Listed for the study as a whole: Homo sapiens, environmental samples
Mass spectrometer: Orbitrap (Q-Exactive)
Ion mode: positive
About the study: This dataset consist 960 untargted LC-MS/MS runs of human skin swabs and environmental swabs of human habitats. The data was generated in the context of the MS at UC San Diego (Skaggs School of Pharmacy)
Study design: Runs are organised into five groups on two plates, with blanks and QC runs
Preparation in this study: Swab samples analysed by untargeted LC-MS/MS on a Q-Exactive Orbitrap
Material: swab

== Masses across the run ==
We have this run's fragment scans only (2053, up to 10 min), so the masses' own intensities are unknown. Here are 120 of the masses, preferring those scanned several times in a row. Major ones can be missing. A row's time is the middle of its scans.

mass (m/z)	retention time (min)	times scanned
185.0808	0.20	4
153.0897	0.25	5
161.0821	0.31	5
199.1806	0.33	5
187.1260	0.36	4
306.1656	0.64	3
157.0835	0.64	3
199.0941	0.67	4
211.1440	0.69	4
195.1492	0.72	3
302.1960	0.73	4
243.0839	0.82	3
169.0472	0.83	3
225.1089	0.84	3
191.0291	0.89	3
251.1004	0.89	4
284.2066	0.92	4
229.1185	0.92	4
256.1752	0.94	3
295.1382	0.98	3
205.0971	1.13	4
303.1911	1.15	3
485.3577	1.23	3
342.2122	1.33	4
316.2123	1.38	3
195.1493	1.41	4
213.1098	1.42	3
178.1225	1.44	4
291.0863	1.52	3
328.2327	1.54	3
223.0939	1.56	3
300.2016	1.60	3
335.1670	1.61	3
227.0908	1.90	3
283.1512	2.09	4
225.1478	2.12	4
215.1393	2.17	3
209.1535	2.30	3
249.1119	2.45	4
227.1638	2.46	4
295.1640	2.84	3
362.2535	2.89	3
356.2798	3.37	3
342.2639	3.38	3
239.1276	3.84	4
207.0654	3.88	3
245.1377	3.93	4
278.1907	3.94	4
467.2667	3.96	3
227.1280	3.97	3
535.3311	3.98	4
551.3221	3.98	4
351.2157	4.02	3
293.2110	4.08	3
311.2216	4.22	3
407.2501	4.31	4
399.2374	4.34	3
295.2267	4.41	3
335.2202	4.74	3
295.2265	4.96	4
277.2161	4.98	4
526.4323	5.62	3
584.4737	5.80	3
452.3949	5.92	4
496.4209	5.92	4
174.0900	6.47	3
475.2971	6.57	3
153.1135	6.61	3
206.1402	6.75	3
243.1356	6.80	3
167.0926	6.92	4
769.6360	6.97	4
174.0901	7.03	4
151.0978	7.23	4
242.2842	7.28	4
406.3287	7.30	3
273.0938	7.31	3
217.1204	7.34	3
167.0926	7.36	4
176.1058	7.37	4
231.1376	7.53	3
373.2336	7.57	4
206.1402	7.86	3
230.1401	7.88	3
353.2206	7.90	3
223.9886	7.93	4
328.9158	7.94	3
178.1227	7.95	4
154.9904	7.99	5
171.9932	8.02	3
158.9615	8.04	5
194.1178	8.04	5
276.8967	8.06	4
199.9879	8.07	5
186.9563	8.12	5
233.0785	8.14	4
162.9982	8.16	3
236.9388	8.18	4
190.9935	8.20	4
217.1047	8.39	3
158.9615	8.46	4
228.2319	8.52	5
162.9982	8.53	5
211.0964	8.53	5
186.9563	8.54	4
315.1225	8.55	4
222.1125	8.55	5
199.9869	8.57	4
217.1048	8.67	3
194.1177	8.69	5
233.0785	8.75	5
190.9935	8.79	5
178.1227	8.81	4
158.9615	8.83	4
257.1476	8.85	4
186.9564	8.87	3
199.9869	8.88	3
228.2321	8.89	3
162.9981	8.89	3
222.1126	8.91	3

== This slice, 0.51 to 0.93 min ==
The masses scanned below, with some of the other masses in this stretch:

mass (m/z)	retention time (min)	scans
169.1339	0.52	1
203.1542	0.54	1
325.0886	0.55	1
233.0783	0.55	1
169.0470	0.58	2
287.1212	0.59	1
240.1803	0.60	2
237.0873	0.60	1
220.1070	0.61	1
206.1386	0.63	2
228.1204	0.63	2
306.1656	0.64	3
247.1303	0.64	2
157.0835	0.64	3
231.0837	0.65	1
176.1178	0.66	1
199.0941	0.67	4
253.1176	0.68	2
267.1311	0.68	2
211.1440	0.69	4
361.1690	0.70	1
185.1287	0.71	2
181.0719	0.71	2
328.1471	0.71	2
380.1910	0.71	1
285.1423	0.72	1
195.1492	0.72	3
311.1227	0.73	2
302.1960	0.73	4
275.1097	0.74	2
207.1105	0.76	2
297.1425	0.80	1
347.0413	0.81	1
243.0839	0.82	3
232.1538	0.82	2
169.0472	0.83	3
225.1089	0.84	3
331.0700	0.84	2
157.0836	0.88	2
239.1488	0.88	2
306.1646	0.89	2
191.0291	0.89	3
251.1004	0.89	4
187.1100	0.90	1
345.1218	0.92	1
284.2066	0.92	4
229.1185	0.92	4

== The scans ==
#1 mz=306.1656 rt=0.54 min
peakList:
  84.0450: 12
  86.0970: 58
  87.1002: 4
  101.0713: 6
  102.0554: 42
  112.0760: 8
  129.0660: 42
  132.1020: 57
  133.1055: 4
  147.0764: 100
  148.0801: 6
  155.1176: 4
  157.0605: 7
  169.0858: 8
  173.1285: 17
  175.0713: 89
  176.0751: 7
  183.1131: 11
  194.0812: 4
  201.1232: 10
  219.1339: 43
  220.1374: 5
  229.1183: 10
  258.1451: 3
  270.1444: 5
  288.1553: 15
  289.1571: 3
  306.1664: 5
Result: Ion C12H24N3O6+, likely [M+H]+ of C12H23N3O6; structure open. (p = 0.98). Class: Polypeptides.
Chance of each structure for C12H23N3O6 [M+H]+: Ser-Ser-Leu, CC(C)CC(NC(=O)C(CO)NC(=O)C(N)CO)C(=O)O (0.49); Ser-Ser-Ile, CCC(C)C(NC(=O)C(CO)NC(=O)C(N)CO)C(=O)O (0.10); something else (0.41)
Peaks: 84.0450 C4H6NO+; 86.0970 C5H12N+; 101.0713 C4H9N2O+; 102.0554 C4H8NO2+; 112.0760 C6H10NO+; 129.0660 C5H9N2O2+; 132.1020 C6H14NO2+; 147.0764 C5H11N2O3+; 155.1176 C8H15N2O+; 157.0605 C6H9N2O3+; 169.0858 C9H13O3+; 173.1285 C8H17N2O2+; 175.0713 C6H11N2O4+; 183.1131 C9H15N2O2+; 194.0812 C10H12NO3+; 201.1232 C9H17N2O3+; 219.1339 C9H19N2O4+; 229.1183 C10H17N2O4+; 270.1444 C12H20N3O4+; 288.1553 C12H22N3O5+; 306.1664 C12H24N3O6+ (precursor)

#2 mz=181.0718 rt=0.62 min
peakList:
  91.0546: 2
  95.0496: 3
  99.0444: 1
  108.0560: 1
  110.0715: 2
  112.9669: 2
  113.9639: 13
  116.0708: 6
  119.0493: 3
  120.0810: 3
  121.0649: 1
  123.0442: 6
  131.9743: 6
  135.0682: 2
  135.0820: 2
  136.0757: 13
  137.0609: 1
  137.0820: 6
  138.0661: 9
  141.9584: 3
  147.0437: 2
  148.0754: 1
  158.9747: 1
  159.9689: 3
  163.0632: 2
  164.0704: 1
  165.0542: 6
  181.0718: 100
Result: Ion C7H9N4O2+, likely [M+H]+ of C7H8N4O2; structure open.

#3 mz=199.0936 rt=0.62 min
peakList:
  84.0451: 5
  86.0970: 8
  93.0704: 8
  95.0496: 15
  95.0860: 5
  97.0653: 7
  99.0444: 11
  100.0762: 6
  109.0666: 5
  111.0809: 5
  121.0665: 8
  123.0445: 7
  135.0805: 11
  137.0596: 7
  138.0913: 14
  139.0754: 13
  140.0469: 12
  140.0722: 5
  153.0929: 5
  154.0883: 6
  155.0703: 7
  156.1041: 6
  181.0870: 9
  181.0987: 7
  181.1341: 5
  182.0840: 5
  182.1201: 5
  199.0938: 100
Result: Low-mass fragments fit 155.0703 C8H11O3+, 123.0445 C7H7O2+.

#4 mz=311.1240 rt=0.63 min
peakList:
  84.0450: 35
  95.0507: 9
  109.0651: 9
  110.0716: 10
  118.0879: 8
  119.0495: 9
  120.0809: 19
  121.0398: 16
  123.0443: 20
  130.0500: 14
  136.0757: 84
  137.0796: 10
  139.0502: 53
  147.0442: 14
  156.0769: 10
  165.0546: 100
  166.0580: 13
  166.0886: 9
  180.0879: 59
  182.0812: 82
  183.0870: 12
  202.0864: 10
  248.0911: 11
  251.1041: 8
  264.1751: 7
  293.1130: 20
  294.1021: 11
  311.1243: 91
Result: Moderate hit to Glutamyltyrosine, NC(CCC(O)=NC(Cc1ccc(O)cc1)C(=O)O)C(=O)O; C14H18N2O6 as [M+H]+. The formula is firmer than the structure. Could also be alpha-Glutamyl-Tyrosine (NC(CCC(=O)O)C(O)=NC(Cc1ccc(O)cc1)C(=O)O). Compound class: Carboxylic acids and derivatives.
Peaks: 84.0450 C4H6NO+; 119.0495 C8H7O+; 123.0443 C7H7O2+; 130.0500 C5H8NO3+; 136.0757 C8H10NO+; 147.0442 C9H7O2+; 165.0546 C9H9O3+; 182.0812 C9H12NO3+; 202.0864 C12H12NO2+; 293.1130 C14H17N2O5+; 311.1243 C14H19N2O6+ (precursor)

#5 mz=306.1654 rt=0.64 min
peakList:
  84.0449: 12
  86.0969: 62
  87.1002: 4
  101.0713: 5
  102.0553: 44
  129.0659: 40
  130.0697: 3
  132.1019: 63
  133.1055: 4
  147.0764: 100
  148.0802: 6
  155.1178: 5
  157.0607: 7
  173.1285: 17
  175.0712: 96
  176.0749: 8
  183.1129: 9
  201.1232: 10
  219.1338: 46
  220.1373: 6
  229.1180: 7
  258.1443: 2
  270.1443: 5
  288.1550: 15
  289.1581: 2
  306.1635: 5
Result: Ion C12H24N3O6+, likely [M+H]+ of C12H23N3O6; structure open. (p = 0.99). Class: Polypeptides.
Chance of each structure for C12H23N3O6 [M+H]+: Ser-Ser-Leu, CC(C)CC(NC(=O)C(CO)NC(=O)C(N)CO)C(=O)O (0.49); Ser-Ser-Ile, CCC(C)C(NC(=O)C(CO)NC(=O)C(N)CO)C(=O)O (0.10); something else (0.41)
Peaks: 84.0449 C4H6NO+; 86.0969 C5H12N+; 101.0713 C4H9N2O+; 102.0553 C4H8NO2+; 129.0659 C5H9N2O2+; 132.1019 C6H14NO2+; 147.0764 C5H11N2O3+; 155.1178 C8H15N2O+; 157.0607 C6H9N2O3+; 173.1285 C8H17N2O2+; 175.0712 C6H11N2O4+; 183.1129 C9H15N2O2+; 201.1232 C9H17N2O3+; 219.1338 C9H19N2O4+; 229.1180 C10H17N2O4+; 288.1550 C12H22N3O5+; 306.1635 C12H24N3O6+ (precursor)

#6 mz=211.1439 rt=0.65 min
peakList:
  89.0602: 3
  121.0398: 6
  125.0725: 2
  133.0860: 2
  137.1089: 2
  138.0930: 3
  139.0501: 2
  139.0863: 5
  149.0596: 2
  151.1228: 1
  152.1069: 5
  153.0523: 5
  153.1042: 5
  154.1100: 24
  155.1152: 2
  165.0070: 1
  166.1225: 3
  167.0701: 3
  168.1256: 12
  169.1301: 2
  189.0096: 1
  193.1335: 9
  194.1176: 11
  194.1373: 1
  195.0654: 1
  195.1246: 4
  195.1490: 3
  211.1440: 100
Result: Ion C11H19N2O2+, likely [M+H]+ of C11H18N2O2; structure open. (p = 0.77).
Peaks: 139.0501 C6H7N2O2+; 139.0863 C7H11N2O+; 151.1228 C9H15N2+; 152.1069 C9H14NO+; 166.1225 C10H16NO+; 193.1335 C11H17N2O+; 194.1176 C11H16NO2+; 211.1440 C11H19N2O2+ (precursor)

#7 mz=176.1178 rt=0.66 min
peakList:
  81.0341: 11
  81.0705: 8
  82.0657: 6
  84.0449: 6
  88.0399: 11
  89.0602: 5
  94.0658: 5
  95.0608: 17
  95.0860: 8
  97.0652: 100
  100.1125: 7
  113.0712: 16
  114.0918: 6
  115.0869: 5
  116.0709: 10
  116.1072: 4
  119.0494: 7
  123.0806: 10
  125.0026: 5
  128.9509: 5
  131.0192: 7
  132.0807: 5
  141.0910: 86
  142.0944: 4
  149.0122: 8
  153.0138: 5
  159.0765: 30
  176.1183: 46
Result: Tentative composition C10H14N3+. A better scan would help confirm this. Much of the strong signal is not assigned to this ion.

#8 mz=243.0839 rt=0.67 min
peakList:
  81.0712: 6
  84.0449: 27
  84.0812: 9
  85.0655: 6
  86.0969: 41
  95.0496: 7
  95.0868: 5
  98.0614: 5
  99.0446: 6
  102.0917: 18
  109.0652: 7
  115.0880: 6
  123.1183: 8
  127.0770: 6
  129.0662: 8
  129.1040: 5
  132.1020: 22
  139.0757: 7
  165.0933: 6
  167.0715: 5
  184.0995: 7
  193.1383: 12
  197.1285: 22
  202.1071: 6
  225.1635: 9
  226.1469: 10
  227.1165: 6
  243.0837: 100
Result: Low-mass fragments fit 99.0446 C5H7O2+, 85.0655 C5H9O+, 84.0812 C5H10N+, 84.0449 C4H6NO+. Possible markers: 84.0812 (lysine or pipecolate immonium), 84.0449 (glutamate or glutamine fragment).

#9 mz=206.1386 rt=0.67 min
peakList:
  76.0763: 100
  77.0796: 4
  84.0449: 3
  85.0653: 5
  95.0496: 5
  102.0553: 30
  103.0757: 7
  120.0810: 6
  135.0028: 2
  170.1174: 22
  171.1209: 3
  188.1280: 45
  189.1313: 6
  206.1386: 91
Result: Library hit: Dexpanthenol; C9H19NO4; [M+H]+; CC(C)(CO)C(O)C(=O)NCCCO. Compound class: Lipids and lipid-like molecules / Fatty Acyls.
Peaks: 76.0763 C3H10NO+; 84.0449 C4H6NO+; 85.0653 C5H9O+; 95.0496 C6H7O+; 102.0553 C4H8NO2+ from *C(=O)NCCCO; 103.0757 C5H11O2+ from *C(O)C(C)(C)CO; 170.1174 C9H16NO2+; 188.1280 C9H18NO3+; 206.1386 C9H20NO4+ (precursor)

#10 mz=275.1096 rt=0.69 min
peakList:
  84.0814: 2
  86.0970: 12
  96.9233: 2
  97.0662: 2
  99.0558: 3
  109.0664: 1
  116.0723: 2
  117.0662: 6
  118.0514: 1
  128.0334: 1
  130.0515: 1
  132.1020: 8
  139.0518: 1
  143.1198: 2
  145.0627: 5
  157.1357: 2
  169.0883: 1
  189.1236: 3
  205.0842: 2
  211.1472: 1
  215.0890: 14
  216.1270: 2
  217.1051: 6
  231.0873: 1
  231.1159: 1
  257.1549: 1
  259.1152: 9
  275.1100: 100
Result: Neutral losses: C2H4O2 to 215.0890.

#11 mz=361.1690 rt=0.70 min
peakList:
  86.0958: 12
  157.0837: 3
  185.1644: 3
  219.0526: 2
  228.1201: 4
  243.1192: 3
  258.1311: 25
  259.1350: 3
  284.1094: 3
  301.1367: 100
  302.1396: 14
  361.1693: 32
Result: Candidate ion formulas, none certain: C18H25N4O2S+, score 0.15.

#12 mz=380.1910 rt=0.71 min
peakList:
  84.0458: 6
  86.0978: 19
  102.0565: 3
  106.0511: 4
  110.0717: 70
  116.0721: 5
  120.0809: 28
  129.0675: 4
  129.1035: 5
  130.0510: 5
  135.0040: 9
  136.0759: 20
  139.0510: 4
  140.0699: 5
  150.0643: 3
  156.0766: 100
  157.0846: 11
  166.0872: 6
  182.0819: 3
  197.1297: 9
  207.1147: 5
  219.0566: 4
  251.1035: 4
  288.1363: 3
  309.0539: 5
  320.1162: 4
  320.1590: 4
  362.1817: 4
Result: Tentative composition C17H26N5O5+. (p = 0.61).
Chance of each structure for C17H25N5O5 [M+H]+: CCC(C)C(NC(=O)C1CCC(=O)N1)C(=O)NC(Cc1cnc[nH]1)C(=O)O (in silico) (0.12); something else (0.88)
Peaks: 106.0511 C3H8NO3+; 110.0717 C5H8N3+; 120.0809 C8H10N+; 129.1035 C6H13N2O+; 130.0510 C5H8NO3+; 135.0040 C2H3N2O5+; 136.0759 C8H10NO+; 139.0510 C6H7N2O2+; 156.0766 C6H10N3O2+; 166.0872 C9H12NO2+; 197.1297 C10H17N2O2+

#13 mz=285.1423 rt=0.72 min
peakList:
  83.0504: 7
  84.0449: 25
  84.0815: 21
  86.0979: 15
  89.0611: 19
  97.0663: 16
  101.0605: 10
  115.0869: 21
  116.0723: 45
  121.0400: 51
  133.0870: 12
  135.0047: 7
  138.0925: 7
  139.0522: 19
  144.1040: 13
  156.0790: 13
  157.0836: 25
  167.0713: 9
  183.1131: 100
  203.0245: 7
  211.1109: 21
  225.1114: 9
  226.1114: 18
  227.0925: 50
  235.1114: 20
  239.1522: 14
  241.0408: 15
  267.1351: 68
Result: Low-mass fragments fit 115.0869 C5H11N2O+, 101.0605 C5H9O2+, 84.0815 C5H10N+, 84.0449 C4H6NO+. Possible markers: 84.0815 (lysine or pipecolate immonium), 84.0449 (glutamate or glutamine fragment).

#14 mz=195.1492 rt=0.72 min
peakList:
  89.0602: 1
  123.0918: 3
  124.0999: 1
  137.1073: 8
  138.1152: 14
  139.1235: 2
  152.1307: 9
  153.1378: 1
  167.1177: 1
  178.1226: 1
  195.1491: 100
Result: Composition C11H19N2O+; not identified further. (p = 0.99).
Peaks: 123.0918 C7H11N2+; 137.1073 C8H13N2+; 139.1235 C8H15N2+; 167.1177 C9H15N2O+; 178.1226 C11H16NO+; 195.1491 C11H19N2O+ (precursor)

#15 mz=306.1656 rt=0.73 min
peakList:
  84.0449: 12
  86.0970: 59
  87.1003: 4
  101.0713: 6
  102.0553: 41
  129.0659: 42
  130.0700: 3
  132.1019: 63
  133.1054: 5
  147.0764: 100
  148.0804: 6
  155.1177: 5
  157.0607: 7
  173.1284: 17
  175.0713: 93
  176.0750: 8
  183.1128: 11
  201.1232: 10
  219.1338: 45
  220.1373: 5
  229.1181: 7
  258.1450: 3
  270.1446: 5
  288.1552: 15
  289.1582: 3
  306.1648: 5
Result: Ion C12H24N3O6+, likely [M+H]+ of C12H23N3O6; structure open. (p = 0.98). Class: Polypeptides.
Chance of each structure for C12H23N3O6 [M+H]+: Ser-Ser-Leu, CC(C)CC(NC(=O)C(CO)NC(=O)C(N)CO)C(=O)O (0.49); Ser-Ser-Ile, CCC(C)C(NC(=O)C(CO)NC(=O)C(N)CO)C(=O)O (0.10); something else (0.41)
Peaks: 84.0449 C4H6NO+; 86.0970 C5H12N+; 101.0713 C4H9N2O+; 102.0553 C4H8NO2+; 129.0659 C5H9N2O2+; 132.1019 C6H14NO2+; 147.0764 C5H11N2O3+; 155.1177 C8H15N2O+; 157.0607 C6H9N2O3+; 173.1284 C8H17N2O2+; 175.0713 C6H11N2O4+; 183.1128 C9H15N2O2+; 201.1232 C9H17N2O3+; 219.1338 C9H19N2O4+; 229.1181 C10H17N2O4+; 270.1446 C12H20N3O4+; 288.1552 C12H22N3O5+; 306.1648 C12H24N3O6+ (precursor)

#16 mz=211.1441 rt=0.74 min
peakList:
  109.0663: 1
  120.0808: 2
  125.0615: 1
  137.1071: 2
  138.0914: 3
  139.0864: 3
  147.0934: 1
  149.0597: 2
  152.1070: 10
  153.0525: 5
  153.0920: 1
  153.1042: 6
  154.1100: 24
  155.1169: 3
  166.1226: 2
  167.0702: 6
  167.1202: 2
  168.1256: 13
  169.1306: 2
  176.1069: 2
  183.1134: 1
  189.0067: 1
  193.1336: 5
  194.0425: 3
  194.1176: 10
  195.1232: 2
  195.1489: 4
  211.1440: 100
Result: Ion C11H19N2O2+, likely [M+H]+ of C11H18N2O2; structure open. (p = 0.76).
Peaks: 120.0808 C8H10N+; 137.1071 C8H13N2+; 138.0914 C8H12NO+; 139.0864 C7H11N2O+; 152.1070 C9H14NO+; 153.0920 C9H13O2+; 166.1226 C10H16NO+; 176.1069 C11H14NO+; 183.1134 C9H15N2O2+; 193.1336 C11H17N2O+; 194.1176 C11H16NO2+; 211.1440 C11H19N2O2+ (precursor)

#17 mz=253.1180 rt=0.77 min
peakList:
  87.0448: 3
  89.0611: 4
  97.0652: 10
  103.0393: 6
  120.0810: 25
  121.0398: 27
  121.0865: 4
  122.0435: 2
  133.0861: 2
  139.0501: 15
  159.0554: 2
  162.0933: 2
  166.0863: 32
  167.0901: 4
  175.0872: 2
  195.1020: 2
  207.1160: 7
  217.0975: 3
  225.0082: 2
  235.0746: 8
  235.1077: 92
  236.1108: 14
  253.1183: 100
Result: Ion C12H17N2O4+, likely [M+H]+ of C12H16N2O4; structure open. (p = 0.77).
Peaks: 97.0652 C6H9O+; 103.0393 C4H7O3+; 120.0810 C8H10N+; 121.0398 C6H5N2O+; 139.0501 C6H7N2O2+; 166.0863 C9H12NO2+; 235.1077 C12H15N2O3+; 253.1183 C12H17N2O4+ (precursor)

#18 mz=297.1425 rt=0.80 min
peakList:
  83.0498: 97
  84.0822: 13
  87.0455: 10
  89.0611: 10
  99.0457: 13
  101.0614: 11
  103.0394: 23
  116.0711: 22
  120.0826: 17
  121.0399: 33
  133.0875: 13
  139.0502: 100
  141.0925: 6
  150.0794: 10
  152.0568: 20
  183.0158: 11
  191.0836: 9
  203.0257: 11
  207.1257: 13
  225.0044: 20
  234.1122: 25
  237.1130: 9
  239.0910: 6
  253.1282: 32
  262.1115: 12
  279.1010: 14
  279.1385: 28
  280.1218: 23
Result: Low-mass fragments fit 139.0502 C6H7N2O2+, 116.0711 C5H10NO2+, 103.0394 C4H7O3+, 83.0498 C5H7O+.

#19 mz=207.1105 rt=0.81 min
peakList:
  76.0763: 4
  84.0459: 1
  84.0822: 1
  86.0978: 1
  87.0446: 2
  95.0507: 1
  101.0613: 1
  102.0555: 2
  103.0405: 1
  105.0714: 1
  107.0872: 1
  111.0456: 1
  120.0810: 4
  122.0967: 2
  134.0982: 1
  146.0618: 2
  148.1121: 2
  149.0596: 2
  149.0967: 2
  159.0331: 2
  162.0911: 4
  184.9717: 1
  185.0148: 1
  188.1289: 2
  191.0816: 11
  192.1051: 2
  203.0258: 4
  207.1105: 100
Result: Composition C9H16N2NaO2+; not identified further. Another ion of the same compound would help confirm this.

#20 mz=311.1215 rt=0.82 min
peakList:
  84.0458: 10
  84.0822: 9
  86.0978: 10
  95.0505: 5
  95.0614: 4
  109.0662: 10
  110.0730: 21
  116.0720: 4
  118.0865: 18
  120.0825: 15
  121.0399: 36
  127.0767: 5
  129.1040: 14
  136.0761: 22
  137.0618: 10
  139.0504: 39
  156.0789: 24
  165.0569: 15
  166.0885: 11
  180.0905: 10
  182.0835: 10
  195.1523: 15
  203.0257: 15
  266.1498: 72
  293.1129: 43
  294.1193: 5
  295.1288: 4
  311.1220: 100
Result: Neutral losses: H2O to 293.1129. Low-mass fragments fit 139.0504 C6H7N2O2+, 136.0761 C8H10NO+, 118.0865 C5H12NO2+. Possible markers: 136.0761 (tyrosine immonium).

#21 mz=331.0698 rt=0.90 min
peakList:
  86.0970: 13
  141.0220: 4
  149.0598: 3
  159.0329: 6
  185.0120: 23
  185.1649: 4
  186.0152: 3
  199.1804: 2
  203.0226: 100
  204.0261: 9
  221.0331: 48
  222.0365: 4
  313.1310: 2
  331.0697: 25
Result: Neutral losses: C6H10O4 to 185.0120. Low-mass fragments fit 86.0970 C5H12N+. Candidate ion formulas, none certain: C11H15N4O6S+, score 0.08.

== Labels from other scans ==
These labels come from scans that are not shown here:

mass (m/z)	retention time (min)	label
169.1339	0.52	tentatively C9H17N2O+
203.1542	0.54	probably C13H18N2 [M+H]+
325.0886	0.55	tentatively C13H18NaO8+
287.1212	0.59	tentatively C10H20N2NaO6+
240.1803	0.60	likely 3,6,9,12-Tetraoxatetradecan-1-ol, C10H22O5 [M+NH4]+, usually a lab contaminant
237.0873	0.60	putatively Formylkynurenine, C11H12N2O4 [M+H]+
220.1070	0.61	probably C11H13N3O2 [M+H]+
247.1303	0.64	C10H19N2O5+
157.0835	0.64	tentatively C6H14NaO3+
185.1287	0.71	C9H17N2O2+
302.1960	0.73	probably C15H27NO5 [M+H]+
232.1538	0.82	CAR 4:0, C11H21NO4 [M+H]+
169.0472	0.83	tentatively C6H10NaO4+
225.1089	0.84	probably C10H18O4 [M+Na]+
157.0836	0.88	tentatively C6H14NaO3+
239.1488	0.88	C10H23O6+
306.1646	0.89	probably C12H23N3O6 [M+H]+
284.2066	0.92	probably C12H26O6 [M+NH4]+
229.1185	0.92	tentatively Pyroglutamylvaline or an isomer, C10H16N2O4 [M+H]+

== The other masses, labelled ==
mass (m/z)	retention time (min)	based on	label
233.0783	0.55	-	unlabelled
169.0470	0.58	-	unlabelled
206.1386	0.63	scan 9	putatively Dexpanthenol, C9H19NO4 [M+H]+
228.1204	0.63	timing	probably [M+Na]+ of the molecule that gives 206.1386 (putatively Dexpanthenol)
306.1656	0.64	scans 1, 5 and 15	probably C12H23N3O6 [M+H]+
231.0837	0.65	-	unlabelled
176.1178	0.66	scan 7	tentatively C10H14N3+ (the spectrum may be mixed)
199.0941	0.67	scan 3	unlabelled
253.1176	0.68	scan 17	probably C12H16N2O4 [M+H]+
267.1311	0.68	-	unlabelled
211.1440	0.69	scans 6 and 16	probably C11H18N2O2 [M+H]+
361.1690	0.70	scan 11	unlabelled
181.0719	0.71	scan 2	probably C7H8N4O2 [M+H]+
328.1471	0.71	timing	probably [M+Na]+ of the molecule that gives 306.1656 (C12H23N3O6)
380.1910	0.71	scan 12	tentatively C17H26N5O5+
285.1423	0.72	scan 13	unlabelled
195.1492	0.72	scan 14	C11H19N2O+
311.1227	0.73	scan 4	tentatively Glutamyltyrosine or an isomer, C14H18N2O6 [M+H]+
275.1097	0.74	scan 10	unlabelled
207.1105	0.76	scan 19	probably C9H16N2NaO2+
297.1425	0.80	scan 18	unlabelled
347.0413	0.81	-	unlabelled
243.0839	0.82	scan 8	unlabelled
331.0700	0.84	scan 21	unlabelled
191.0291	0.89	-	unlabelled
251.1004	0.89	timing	probably [M+Na]+ of the molecule that gives 229.1185 (tentatively Pyroglutamylvaline or an isomer)
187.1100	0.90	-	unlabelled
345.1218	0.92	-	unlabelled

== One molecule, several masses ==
- At 0.63 min, 2 masses probably come from one molecule, putatively Dexpanthenol (C9H19NO4): 206.1386 [M+H]+ and 228.1204 [M+Na]+.
- At 0.64 min, 2 masses probably come from one molecule, C12H23N3O6: 306.1656 [M+H]+ and 328.1471 [M+Na]+.
- At 0.92 min, 2 masses probably come from one molecule, tentatively Pyroglutamylvaline or an isomer (C10H16N2O4): 229.1185 [M+H]+ and 251.1004 [M+Na]+.